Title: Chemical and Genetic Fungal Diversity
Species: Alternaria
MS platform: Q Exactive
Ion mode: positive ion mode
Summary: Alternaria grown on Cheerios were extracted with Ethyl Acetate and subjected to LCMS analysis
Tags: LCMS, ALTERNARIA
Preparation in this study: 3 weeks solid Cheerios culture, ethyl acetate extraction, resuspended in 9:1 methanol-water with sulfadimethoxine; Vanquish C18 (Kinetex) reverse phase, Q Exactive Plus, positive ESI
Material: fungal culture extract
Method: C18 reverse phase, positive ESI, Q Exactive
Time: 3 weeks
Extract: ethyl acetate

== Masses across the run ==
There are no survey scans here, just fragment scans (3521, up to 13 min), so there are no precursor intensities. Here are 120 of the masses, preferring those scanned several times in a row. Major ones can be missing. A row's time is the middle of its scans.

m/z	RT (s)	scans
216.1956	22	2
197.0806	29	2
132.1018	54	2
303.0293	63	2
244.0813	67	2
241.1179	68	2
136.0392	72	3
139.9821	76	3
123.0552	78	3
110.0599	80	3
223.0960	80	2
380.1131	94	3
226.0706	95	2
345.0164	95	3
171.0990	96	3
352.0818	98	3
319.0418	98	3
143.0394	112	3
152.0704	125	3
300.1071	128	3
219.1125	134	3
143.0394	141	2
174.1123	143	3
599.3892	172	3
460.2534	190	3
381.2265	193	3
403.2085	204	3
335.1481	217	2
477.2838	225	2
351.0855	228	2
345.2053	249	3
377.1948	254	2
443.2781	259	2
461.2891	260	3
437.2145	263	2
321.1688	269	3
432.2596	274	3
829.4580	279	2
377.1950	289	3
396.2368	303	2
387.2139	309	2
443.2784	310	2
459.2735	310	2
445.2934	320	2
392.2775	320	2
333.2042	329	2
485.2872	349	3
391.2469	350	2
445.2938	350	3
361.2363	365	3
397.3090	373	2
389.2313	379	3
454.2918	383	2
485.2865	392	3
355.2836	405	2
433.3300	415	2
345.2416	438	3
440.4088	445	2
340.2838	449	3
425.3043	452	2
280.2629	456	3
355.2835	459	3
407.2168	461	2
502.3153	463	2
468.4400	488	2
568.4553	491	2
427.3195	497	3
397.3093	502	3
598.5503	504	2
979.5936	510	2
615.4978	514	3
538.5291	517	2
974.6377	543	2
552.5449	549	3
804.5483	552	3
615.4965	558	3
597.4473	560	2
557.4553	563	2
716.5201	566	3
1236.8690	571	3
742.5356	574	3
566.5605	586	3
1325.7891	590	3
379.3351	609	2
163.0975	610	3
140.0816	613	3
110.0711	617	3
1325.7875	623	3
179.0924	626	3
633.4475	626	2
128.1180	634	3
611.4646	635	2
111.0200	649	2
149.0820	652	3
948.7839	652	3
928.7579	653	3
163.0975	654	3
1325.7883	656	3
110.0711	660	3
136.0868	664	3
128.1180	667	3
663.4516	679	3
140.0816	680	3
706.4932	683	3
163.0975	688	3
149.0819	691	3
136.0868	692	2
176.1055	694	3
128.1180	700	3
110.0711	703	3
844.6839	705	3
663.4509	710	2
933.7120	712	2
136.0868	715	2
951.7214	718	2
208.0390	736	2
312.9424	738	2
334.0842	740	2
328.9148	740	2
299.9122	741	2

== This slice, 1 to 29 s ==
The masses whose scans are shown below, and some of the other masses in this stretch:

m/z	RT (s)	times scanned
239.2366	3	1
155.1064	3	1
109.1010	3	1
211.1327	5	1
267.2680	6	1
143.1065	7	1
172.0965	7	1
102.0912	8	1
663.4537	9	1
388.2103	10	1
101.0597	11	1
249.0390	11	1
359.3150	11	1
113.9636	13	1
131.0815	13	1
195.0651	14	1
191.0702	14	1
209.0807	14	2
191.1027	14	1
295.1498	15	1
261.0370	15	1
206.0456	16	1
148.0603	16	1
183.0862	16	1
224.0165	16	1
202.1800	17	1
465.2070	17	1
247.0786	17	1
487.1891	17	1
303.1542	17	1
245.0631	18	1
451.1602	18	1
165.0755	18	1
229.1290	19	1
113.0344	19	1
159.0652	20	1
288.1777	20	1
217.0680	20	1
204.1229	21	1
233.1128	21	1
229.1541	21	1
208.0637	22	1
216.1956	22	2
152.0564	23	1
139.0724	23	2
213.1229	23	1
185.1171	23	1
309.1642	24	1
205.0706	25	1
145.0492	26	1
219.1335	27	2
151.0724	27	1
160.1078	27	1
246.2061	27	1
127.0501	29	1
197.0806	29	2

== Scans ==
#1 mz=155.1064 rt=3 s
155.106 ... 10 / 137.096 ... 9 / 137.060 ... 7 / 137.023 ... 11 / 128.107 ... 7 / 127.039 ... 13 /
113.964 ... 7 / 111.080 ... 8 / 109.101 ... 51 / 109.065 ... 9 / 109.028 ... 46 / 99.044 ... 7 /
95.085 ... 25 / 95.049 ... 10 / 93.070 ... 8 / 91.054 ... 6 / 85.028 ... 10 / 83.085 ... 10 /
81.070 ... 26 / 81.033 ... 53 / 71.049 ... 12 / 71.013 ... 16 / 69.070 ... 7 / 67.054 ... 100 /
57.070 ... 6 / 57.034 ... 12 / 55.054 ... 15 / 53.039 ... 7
Ion C9H15O2+, likely [M+H]+ of C9H14O2; structure open.
Fragment ions: 155.106: precursor; 137.096: C9H13O+; 111.080: C7H11O+; 109.101: C8H13+; 109.065: C7H9O+; 99.044: C5H7O2+; 95.085: C7H11+; 95.049: C6H7O+; 93.070: C7H9+; 91.054: C7H7+; 85.028: C4H5O2+; 83.085: C6H11+; 81.070: C6H9+; 81.033: C5H5O+; 71.049: C4H7O+; 71.013: C3H3O2+; 69.070: C5H9+; 67.054: C5H7+; 57.070: C4H9+; 57.034: C3H5O+; 55.054: C4H7+; 53.039: C4H5+

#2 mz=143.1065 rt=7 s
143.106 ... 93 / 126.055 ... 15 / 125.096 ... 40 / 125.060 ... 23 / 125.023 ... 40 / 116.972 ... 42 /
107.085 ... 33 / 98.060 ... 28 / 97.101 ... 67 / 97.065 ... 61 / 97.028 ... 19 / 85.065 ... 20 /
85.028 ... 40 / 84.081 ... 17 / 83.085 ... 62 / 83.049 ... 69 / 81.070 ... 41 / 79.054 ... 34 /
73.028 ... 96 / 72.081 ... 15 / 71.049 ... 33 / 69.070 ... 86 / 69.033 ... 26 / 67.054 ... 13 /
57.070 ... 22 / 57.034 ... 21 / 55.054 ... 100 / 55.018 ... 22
The ion is best explained as C8H15O2+.
Fragment ions: 143.106: precursor; 125.096: C8H13O+; 107.085: C8H11+; 97.101: C7H13+; 97.065: C6H9O+; 85.065: C5H9O+; 85.028: C4H5O2+; 83.085: C6H11+; 83.049: C5H7O+; 81.070: C6H9+; 79.054: C6H7+; 73.028: C3H5O2+; 71.049: C4H7O+; 69.070: C5H9+; 69.033: C4H5O+; 67.054: C5H7+; 57.070: C4H9+; 57.034: C3H5O+; 55.054: C4H7+; 55.018: C3H3O+

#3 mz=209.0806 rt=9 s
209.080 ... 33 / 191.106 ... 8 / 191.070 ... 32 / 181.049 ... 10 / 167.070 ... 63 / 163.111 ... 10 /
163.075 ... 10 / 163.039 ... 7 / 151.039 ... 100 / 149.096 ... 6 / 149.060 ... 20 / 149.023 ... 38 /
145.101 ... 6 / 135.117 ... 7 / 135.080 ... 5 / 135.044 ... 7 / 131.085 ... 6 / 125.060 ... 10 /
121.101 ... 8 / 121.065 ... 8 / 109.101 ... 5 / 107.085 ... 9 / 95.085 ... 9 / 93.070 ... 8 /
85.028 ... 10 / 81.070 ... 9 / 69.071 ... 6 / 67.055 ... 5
The ion is C11H13O4+. May be an in-source fragment.
Fragment ions: 209.080: precursor; 191.070: C11H11O3+; 181.049: C9H9O4+; 167.070: C9H11O3+; 163.075: C10H11O2+; 163.039: C9H7O3+; 151.039: C8H7O3+; 149.060: C9H9O2+; 149.023: C8H5O3+; 135.080: C9H11O+; 135.044: C8H7O2+; 131.085: C10H11+; 125.060: C7H9O2+; 121.065: C8H9O+; 109.101: C8H13+; 107.085: C8H11+; 95.085: C7H11+; 93.070: C7H9+; 85.028: C4H5O2+; 81.070: C6H9+; 69.071: C5H9+; 67.055: C5H7+

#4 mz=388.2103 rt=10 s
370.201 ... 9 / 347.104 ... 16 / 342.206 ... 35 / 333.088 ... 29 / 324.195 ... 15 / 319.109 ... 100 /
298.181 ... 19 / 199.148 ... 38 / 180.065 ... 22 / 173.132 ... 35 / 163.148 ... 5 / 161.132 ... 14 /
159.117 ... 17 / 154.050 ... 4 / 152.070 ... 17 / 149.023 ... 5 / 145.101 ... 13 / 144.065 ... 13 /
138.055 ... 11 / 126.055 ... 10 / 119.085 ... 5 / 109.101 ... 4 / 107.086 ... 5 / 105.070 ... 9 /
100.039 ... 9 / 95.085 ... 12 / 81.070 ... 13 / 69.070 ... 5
Ion C22H30NO5+, likely [M+H]+ of C22H29NO5; structure open.
Fragment ions: 370.201: C22H28NO4+; 342.206: C21H28NO3+; 324.195: C21H26NO2+; 199.148: C15H19+; 180.065: C9H10NO3+; 173.132: C13H17+; 163.148: C12H19+; 161.132: C12H17+; 159.117: C12H15+; 154.050: C7H8NO3+; 152.070: C8H10NO2+; 149.023: C8H5O3+; 145.101: C11H13+; 144.065: C6H10NO3+; 138.055: C7H8NO2+; 126.055: C6H8NO2+; 119.085: C9H11+; 109.101: C8H13+; 107.086: C8H11+; 105.070: C8H9+; 100.039: C4H6NO2+; 95.085: C7H11+; 81.070: C6H9+; 69.070: C5H9+

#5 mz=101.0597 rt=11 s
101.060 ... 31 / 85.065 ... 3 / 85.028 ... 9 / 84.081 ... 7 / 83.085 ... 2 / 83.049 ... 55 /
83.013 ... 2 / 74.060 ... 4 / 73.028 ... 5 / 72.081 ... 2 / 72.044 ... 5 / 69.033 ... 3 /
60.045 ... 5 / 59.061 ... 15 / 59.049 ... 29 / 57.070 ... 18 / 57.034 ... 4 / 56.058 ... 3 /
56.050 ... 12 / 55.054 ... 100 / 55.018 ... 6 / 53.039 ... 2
[M+H]+ of C5H8O2; probably 5-valerolactone, O=C1CCCCO1 or a near isomer. Likely class: Lactones.
Ranked candidates for C5H8O2 [M+H]+: 5-valerolactone, O=C1CCCCO1 (0.25); Gamma-Valerolactone, CC1CCC(=O)O1 (0.04); none of these (0.71)
Fragment ions: 101.060: precursor; 85.028: C4H5O2+; 83.049: C5H7O+; 73.028: C3H5O2+; 59.049: C3H7O+; 57.070: C4H9+; 55.054: C4H7+; 55.018: C3H3O+

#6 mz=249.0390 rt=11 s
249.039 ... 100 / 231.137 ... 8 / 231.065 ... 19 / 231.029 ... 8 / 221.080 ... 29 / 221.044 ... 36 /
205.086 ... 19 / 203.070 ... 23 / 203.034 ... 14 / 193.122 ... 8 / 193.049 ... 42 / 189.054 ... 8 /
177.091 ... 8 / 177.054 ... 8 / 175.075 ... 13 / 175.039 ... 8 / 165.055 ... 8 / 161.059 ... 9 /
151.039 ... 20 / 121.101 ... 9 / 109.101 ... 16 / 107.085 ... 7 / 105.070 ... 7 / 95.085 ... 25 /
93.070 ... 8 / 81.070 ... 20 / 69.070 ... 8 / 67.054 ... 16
The ion is C12H9O6+.

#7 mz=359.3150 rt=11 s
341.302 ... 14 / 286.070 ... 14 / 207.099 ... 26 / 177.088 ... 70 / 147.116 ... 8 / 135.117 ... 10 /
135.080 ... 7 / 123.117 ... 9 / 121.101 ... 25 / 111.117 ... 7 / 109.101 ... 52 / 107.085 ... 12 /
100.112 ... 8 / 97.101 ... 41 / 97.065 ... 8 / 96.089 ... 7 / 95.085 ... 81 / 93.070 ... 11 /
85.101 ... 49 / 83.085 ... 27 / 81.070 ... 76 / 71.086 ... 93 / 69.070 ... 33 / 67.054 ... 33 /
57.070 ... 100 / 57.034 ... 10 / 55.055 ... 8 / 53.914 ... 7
Tentative: MG 18:0 (C21H42O4, [M+H]+). (monoacylglycerol).
Fragment ions: 147.116: C11H15+; 135.117: C10H15+; 123.117: C9H15+; 111.117: C8H15+; 109.101: C8H13+; 107.085: C8H11+; 97.101: C7H13+; 95.085: C7H11+; 93.070: C7H9+; 85.101: C6H13+; 83.085: C6H11+; 81.070: C6H9+; 71.086: C5H11+; 69.070: C5H9+; 67.054: C5H7+; 57.070: C4H9+; 57.034: C3H5O+; 55.055: C4H7+

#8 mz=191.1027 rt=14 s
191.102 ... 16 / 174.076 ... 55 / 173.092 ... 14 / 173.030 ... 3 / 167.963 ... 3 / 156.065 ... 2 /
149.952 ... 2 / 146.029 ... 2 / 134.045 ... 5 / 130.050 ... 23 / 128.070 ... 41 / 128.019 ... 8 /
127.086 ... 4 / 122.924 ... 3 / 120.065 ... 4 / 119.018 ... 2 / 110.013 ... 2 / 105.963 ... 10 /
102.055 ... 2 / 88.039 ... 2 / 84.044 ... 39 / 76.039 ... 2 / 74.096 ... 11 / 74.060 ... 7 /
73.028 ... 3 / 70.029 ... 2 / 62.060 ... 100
Ion C7H15N2O4+, likely [M+H]+ of C7H14N2O4; structure open. Likely class: Carboxylic acids and derivatives.
Ranked candidates for C7H14N2O4 [M+H]+: n5-(2-hydroxyethyl)-l-glutamine, NC(CCC(=O)NCCO)C(=O)O (0.23); 2-amino-5-(2-aminoethoxy)-5-oxopentanoic acid, NCCOC(=O)CCC(N)C(=O)O (0.09); none of these (0.68)
Fragment ions: 191.102: precursor; 174.076: C7H12NO4+; 173.092: C7H13N2O3+; 134.045: C4H8NO4+; 130.050: C5H8NO3+; 128.070: C6H10NO2+; 127.086: C6H11N2O+; 120.065: C4H10NO3+; 84.044: C4H6NO+; 74.096: C4H12N+; 74.060: C3H8NO+; 62.060: C2H8NO+

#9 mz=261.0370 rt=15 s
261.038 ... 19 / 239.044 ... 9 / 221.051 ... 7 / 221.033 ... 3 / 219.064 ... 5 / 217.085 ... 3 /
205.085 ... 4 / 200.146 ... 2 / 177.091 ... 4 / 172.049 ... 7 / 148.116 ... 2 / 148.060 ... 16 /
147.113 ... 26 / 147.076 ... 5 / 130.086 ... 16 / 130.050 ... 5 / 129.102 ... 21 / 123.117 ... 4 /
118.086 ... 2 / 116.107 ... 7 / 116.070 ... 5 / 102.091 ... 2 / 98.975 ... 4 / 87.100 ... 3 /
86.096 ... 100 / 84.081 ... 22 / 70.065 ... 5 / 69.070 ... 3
Fragments with one fitting formula: 130.050 C5H8NO3+, 116.070 C5H10NO2+, 84.081 C5H10N+, 70.065 C4H8N+.

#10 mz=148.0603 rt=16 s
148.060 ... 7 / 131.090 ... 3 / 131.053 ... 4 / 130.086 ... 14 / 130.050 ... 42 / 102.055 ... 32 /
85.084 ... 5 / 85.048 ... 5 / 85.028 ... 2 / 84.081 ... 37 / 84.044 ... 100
Neutral formula C5H9NO4 ([M+H]+); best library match glutamic acid, SMILES NC(CCC(=O)O)C(=O)O. Compound class: Carboxylic acids and derivatives.
Fragment ions: 148.060: precursor; 130.050: C5H8NO3+; 102.055: C4H8NO2+; 85.028: C4H5O2+; 84.044: C4H6NO+

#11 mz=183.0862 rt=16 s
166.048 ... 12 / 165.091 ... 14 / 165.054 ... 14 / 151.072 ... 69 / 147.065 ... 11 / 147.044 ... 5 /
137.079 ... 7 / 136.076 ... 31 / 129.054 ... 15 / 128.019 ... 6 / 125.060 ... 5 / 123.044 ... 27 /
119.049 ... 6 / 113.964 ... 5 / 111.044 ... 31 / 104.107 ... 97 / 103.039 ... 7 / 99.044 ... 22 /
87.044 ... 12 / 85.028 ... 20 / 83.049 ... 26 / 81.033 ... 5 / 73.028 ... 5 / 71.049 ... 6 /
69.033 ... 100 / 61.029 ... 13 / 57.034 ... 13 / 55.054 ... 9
[M+H]+ of C6H14O6; a weak lead is Mannitol, OCC(O)C(O)C(O)C(O)CO or something close to it.
Ranked candidates for C6H14O6 [M+H]+: Mannitol, OCC(O)C(O)C(O)C(O)CO (0.48); 3-[(1S)-1,2-dihydroxyethoxy]butane-1,2,4-triol, OCC(O)OC(CO)C(O)CO (0.05); 2-(hydroxymethyl)pentane-1,2,3,4,5-pentol, OCC(O)C(O)C(O)(CO)CO (0.03); none of these (0.44)
Fragment ions: 147.065: C6H11O4+; 129.054: C6H9O3+; 111.044: C6H7O2+; 103.039: C4H7O3+; 99.044: C5H7O2+; 87.044: C4H7O2+; 85.028: C4H5O2+; 83.049: C5H7O+; 81.033: C5H5O+; 73.028: C3H5O2+; 71.049: C4H7O+; 69.033: C4H5O+; 61.029: C2H5O2+; 57.034: C3H5O+; 55.054: C4H7+

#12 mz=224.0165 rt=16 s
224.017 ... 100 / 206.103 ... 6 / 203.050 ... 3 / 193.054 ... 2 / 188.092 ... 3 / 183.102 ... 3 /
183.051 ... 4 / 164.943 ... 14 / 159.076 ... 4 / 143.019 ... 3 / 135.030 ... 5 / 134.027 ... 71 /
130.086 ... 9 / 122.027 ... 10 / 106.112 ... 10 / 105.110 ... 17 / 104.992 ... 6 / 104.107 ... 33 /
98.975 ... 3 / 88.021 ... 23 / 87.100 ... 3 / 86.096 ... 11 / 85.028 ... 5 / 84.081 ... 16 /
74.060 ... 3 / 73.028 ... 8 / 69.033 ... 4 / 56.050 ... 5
Losses from the precursor: C3H9N to 164.943. Fragments with one fitting formula: 85.028 C4H5O2+, 73.028 C3H5O2+, 69.033 C4H5O+, 56.050 C3H6N+.

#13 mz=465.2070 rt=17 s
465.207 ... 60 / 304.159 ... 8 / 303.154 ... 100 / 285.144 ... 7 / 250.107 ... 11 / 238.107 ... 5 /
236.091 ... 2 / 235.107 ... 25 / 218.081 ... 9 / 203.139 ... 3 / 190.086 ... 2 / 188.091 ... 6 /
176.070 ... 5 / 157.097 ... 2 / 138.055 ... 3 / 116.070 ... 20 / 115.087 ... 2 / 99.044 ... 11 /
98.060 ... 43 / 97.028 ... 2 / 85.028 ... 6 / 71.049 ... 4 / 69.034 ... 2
[M+H]+ of C19H32N2O11; a weak lead is COC1=C(NC(CCC(N)=O)COC2OC(CO)C(O)C(O)C2O)CC(O)(CO)CC1=O or something close to it.
Ranked candidates for C19H32N2O11 [M+H]+: COC1=C(NC(CCC(N)=O)COC2OC(CO)C(O)C(O)C2O)CC(O)(CO)CC1=O (0.26); COC1=C(NC(CCC(N)=O)COC2C(CO)OC(O)C(O)C2O)CC(O)(CO)CC1=O (0.13); none of these (0.61)
Fragment ions: 465.207: precursor; 303.154: C13H23N2O6+; 285.144: C13H21N2O5+; 250.107: C13H16NO4+; 238.107: C12H16NO4+; 235.107: C12H15N2O3+; 218.081: C12H12NO3+; 188.091: C8H14NO4+; 176.070: C10H10NO2+; 116.070: C5H10NO2+; 99.044: C5H7O2+; 98.060: C5H8NO+; 85.028: C4H5O2+; 71.049: C4H7O+

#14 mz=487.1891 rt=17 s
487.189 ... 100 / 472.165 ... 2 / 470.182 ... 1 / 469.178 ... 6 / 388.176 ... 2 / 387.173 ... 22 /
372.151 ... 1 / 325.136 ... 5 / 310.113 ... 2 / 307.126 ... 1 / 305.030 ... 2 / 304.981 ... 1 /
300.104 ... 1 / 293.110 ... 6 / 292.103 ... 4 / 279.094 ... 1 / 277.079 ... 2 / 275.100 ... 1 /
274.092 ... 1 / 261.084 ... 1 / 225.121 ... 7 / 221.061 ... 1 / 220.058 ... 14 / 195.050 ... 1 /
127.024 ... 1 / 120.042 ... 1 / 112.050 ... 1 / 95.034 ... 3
Appears at about the same time as scan 13, and the two masses fit one molecule, C19H32N2O11, as [M+H]+ there and [M+Na]+ here. That would make the ion C19H32N2NaO11+.
Fragment ions: 487.189: precursor; 472.165: C18H29N2NaO11+•; 469.178: C19H30N2NaO10+; 387.173: C15H28N2NaO8+; 325.136: C13H22N2NaO6+; 310.113: C11H20NO9+; 307.126: C13H20N2NaO5+; 293.110: C12H18N2NaO5+; 292.103: C11H18NO8+; 279.094: C11H16N2NaO5+; 277.079: C11H14N2NaO5+; 275.100: C12H16N2NaO4+; 225.121: C9H18N2NaO3+; 220.058: C9H11NNaO4+; 95.034: C2H7O4+

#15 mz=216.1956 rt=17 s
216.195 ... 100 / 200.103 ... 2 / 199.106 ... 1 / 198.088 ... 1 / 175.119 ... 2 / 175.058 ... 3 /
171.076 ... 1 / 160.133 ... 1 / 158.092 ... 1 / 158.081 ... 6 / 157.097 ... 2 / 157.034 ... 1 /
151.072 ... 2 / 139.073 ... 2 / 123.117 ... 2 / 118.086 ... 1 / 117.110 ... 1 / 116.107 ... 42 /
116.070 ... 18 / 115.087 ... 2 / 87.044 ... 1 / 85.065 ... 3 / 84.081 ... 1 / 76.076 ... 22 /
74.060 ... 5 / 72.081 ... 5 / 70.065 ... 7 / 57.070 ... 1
Ion C12H26NO2+, likely [M+H]+ of C12H25NO2; structure open.
Ranked candidates for C12H25NO2 [M+H]+: 1-(2-hydroxypropyl)-2,2,6,6-tetramethylpiperidin-4-ol, CC(O)CN1C(C)(C)CC(O)CC1(C)C (0.11); 1-(3-hydroxypropyl)-2,2,6,6-tetramethylpiperidin-4-ol, CC1(C)CC(O)CC(C)(C)N1CCCO (in silico) (0.08); none of these (0.81)
Fragment ions: 216.195: precursor; 123.117: C9H15+; 116.107: C6H14NO+; 116.070: C5H10NO2+; 85.065: C5H9O+; 76.076: C3H10NO+; 74.060: C3H8NO+; 72.081: C4H10N+; 70.065: C4H8N+

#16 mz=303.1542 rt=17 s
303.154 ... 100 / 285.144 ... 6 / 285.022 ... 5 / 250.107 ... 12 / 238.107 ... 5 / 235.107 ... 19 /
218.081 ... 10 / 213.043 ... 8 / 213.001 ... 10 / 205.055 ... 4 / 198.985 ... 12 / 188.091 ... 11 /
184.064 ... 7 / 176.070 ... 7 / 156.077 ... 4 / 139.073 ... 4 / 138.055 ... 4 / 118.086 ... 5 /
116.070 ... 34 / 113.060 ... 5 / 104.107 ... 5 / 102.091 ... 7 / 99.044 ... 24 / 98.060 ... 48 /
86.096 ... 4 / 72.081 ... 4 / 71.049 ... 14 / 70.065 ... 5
Best ion formula, uncertain: C13H23N2O6+.
Fragment ions: 303.154: precursor; 285.144: C13H21N2O5+; 250.107: C13H16NO4+; 238.107: C12H16NO4+; 235.107: C12H15N2O3+; 218.081: C12H12NO3+; 188.091: C8H14NO4+; 184.064: C11H8N2O+•; 176.070: C10H10NO2+; 138.055: C7H8NO2+; 118.086: C5H12NO2+; 116.070: C5H10NO2+; 113.060: C6H9O2+; 104.107: C5H14NO+; 102.091: C5H12NO+; 99.044: C5H7O2+; 98.060: C5H8NO+; 86.096: C5H12N+; 72.081: C4H10N+; 71.049: C4H7O+; 70.065: C4H8N+

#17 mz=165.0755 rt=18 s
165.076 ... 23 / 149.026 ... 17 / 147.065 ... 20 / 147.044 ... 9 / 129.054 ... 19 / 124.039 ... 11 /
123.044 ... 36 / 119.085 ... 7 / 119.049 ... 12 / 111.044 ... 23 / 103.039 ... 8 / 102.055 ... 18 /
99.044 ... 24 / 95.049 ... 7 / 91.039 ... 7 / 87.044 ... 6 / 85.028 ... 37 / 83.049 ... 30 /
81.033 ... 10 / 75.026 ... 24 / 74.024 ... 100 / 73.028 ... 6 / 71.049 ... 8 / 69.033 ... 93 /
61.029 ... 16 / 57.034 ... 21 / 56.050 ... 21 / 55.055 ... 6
Elutes with scan 11, and together they fit one molecule, C6H14O6, as [M+H]+ there and [M+H-H2O]+ here. So this ion is probably C6H13O5+.
Ranked candidates: Mannitol, OCC(O)C(O)C(O)C(O)CO as [M+H-H2O]+ (0.09); 1,5-anhydro-glucitol, OCC1OCC(O)C(O)C1O as [M+H]+ (0.09); 2-[(1R)-1,2-dihydroxyethyl]oxolane-3,4-diol, OCC(O)C1OCC(O)C1O as [M+H]+ (0.07); 3,4,5-trihydroxy-2-(hydroxymethyl)pentanal, O=CC(CO)C(O)C(O)CO as [M+H]+ (0.05); none of these (0.70)
Fragment ions: 165.076: precursor; 147.065: C6H11O4+; 129.054: C6H9O3+; 111.044: C6H7O2+; 103.039: C4H7O3+; 99.044: C5H7O2+; 91.039: C3H7O3+; 87.044: C4H7O2+; 85.028: C4H5O2+; 83.049: C5H7O+; 81.033: C5H5O+; 73.028: C3H5O2+; 71.049: C4H7O+; 69.033: C4H5O+; 61.029: C2H5O2+; 57.034: C3H5O+; 55.055: C4H7+

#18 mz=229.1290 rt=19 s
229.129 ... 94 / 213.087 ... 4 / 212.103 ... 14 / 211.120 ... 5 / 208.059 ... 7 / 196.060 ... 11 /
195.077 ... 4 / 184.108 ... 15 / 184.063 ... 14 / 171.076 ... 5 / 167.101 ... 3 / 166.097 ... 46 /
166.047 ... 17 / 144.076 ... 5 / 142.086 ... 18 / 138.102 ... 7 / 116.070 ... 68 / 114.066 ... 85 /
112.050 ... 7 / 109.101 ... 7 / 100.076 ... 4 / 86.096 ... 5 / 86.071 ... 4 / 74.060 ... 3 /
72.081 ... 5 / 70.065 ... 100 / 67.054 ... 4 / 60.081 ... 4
Ion C9H17N4O3+, likely [M+H]+ of C9H16N4O3; structure open. Likely class: Carboxylic acids and derivatives.
Ranked candidates for C9H16N4O3 [M+H]+: CC1NC(=NCCCC(N)C(=O)O)N=C1O (0.35); CC1C(=O)NC(=N)N1CCCC(N)C(=O)O (0.06); none of these (0.59)
Fragment ions: 229.129: precursor; 212.103: C9H14N3O3+; 184.108: C8H14N3O2+; 171.076: C7H11N2O3+; 166.097: C8H12N3O+; 144.076: C5H10N3O2+; 142.086: C7H12NO2+; 138.102: C7H12N3+; 116.070: C5H10NO2+; 114.066: C4H8N3O+; 112.050: C4H6N3O+; 86.096: C5H12N+; 86.071: C3H8N3+; 72.081: C4H10N+; 70.065: C4H8N+; 60.081: C3H10N+

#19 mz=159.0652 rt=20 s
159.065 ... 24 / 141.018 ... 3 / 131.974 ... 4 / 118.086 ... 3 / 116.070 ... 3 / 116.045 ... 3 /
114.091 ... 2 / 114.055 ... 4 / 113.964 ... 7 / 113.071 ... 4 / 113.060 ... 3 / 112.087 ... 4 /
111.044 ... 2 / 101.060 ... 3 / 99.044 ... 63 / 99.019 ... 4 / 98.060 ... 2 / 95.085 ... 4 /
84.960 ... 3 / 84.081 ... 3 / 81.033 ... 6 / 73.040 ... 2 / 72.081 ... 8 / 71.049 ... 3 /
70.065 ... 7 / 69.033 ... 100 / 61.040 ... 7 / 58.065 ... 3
The ion is C7H11O4+.
Fragment ions: 159.065: precursor; 99.044: C5H7O2+; 81.033: C5H5O+; 69.033: C4H5O+

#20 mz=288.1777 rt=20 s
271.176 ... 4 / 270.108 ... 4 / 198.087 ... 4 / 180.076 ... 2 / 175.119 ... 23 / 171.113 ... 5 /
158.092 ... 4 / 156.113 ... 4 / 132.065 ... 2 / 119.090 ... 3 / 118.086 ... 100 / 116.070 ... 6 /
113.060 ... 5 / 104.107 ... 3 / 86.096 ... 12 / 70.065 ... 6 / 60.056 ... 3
Fragments with one fitting formula: 118.086 C5H12NO2+, 86.096 C5H12N+, 70.065 C4H8N+.

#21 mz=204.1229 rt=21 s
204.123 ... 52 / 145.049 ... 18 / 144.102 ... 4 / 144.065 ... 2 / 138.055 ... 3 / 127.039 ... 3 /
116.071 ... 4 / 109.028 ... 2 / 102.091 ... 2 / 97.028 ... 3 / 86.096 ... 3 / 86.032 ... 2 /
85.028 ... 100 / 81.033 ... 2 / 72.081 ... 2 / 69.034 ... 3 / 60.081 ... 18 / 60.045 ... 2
The ion is C9H18NO4+. Likely class: Carboxylic acids and derivatives.
Fragment ions: 204.123: precursor; 145.049: C6H9O4+; 116.071: C5H10NO2+; 85.028: C4H5O2+; 60.081: C3H10N+

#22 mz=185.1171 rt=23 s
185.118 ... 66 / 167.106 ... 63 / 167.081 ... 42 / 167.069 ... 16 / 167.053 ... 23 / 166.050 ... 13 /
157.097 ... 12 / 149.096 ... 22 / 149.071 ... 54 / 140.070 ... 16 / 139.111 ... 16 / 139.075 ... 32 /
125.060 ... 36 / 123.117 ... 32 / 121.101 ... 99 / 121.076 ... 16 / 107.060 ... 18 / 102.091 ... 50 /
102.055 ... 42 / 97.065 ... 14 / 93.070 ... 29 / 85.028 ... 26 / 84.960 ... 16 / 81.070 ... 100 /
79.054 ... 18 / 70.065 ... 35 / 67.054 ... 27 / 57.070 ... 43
Losses from the precursor: H2O to 167.106, 2 H2O to 149.096, CH2O2 to 139.111, C2H6O to 139.075. Fragments with one fitting formula: 157.097 C7H13N2O2+, 140.070 C7H10NO2+, 139.111 C9H15O+, 125.060 C7H9O2+, 123.117 C9H15+, 97.065 C6H9O+, 93.070 C7H9+, 85.028 C4H5O2+, 81.070 C6H9+, 79.054 C6H7+, 67.054 C5H7+, 57.070 C4H9+.

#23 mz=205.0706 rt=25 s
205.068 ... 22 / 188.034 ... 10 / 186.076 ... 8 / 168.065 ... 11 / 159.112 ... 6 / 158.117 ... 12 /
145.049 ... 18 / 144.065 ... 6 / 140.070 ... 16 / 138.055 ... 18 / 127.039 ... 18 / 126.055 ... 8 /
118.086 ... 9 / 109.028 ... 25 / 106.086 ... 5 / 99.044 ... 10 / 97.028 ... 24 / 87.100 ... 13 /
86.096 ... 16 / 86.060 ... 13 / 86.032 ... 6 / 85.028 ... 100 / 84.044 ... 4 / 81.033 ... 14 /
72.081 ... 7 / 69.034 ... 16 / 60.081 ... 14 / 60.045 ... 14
Losses from the precursor: C2H4O2 to 145.049. Fragments with one fitting formula: 168.065 C8H10NO3+, 145.049 C6H9O4+, 144.065 C6H10NO3+, 140.070 C7H10NO2+, 138.055 C7H8NO2+, 127.039 C6H7O3+, 126.055 C6H8NO2+, 99.044 C5H7O2+, 97.028 C5H5O2+, 86.060 C4H8NO+, 85.028 C4H5O2+, 81.033 C5H5O+, 69.034 C4H5O+, 60.045 C2H6NO+.

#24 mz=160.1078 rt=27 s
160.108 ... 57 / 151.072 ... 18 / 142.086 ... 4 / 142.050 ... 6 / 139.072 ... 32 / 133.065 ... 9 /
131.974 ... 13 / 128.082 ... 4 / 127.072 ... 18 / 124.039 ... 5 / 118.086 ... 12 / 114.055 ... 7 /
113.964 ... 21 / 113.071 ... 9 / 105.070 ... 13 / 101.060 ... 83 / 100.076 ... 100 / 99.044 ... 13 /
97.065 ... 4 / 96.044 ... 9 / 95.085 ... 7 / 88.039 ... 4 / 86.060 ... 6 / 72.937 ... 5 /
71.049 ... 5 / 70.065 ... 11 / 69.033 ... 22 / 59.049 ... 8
Ion C6H14N3O2+, likely [M+H]+ of C6H13N3O2; structure open.
Ranked candidates for C6H13N3O2 [M+H]+: delta-guanidinovaleric acid, N=C(N)NCCCCC(=O)O (0.15); Guanidinobutyric acid methyl ester, COC(=O)CCCNC(=N)N (0.05); none of these (0.80)
Fragment ions: 160.108: precursor; 128.082: C5H10N3O+; 118.086: C5H12NO2+; 114.055: C5H8NO2+; 113.071: C5H9N2O+; 101.060: C5H9O2+; 100.076: C5H10NO+; 99.044: C5H7O2+; 96.044: C5H6NO+; 86.060: C4H8NO+; 71.049: C4H7O+; 70.065: C4H8N+; 69.033: C4H5O+; 59.049: C3H7O+

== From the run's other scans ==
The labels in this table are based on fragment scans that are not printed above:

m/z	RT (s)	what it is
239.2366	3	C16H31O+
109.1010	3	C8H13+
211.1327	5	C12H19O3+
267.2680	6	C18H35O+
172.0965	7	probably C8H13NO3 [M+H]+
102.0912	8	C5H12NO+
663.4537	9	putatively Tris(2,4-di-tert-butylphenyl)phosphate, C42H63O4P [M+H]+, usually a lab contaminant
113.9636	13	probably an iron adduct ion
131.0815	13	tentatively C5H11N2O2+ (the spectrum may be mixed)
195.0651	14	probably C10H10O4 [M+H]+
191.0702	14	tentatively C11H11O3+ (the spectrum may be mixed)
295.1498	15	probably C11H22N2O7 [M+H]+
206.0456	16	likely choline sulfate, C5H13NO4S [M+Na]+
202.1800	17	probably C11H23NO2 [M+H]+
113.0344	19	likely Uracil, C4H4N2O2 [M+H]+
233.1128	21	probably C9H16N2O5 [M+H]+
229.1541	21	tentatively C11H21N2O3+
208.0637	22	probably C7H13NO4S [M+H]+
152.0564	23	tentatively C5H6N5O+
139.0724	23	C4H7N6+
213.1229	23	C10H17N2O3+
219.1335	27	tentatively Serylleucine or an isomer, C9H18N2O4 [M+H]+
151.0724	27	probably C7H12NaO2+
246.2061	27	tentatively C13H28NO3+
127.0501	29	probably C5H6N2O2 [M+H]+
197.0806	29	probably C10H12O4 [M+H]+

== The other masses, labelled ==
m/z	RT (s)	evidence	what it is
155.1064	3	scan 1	probably C9H14O2 [M+H]+
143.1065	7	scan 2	C8H15O2+
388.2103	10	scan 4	probably C22H29NO5 [M+H]+
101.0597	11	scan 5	likely 5-valerolactone or an isomer, C5H8O2 [M+H]+
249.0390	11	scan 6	probably C12H9O6+
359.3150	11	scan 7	tentatively MG 18:0 or an isomer, C21H42O4 [M+H]+
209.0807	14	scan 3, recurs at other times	C11H13O4+ (perhaps background, or a peak's tail)
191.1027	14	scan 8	probably C7H14N2O4 [M+H]+
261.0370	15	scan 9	unlabelled
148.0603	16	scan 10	putatively glutamic acid, C5H9NO4 [M+H]+
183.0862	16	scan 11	tentatively Mannitol or an isomer, C6H14O6 [M+H]+
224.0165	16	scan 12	unlabelled
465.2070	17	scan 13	tentatively COC1=C(NC(CCC(N)=O)COC2OC(CO)C(O)C(O)C2O)CC(O)(CO)CC1=O or an isomer, C19H32N2O11 [M+H]+
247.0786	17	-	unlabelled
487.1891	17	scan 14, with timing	probably [M+Na]+ of the molecule that gives 465.2070 (C19H32N2O11)
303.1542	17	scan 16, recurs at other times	tentatively C13H23N2O6+ (perhaps background, or a peak's tail)
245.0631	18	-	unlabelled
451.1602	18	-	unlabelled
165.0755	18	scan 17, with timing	probably [M+H-H2O]+ of the molecule that gives 183.0862 (tentatively Mannitol or an isomer)
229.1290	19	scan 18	probably C9H16N4O3 [M+H]+
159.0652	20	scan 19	C7H11O4+
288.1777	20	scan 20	unlabelled
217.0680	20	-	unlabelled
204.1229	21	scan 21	C9H18NO4+
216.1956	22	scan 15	probably C12H25NO2 [M+H]+
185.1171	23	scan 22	unlabelled
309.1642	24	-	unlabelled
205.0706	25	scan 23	unlabelled
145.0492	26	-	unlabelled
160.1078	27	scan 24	probably C6H13N3O2 [M+H]+

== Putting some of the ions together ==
- At 16 s, 2 masses probably come from one molecule, tentatively Mannitol or an isomer (C6H14O6): 183.0862 [M+H]+ and 165.0755 [M+H-H2O]+.
- At 17 s, 2 masses probably come from one molecule, tentatively COC1=C(NC(CCC(N)=O)COC2OC(CO)C(O)C(O)C2O)CC(O)(CO)CC1=O or an isomer (C19H32N2O11): 465.2070 [M+H]+ and 487.1891 [M+Na]+.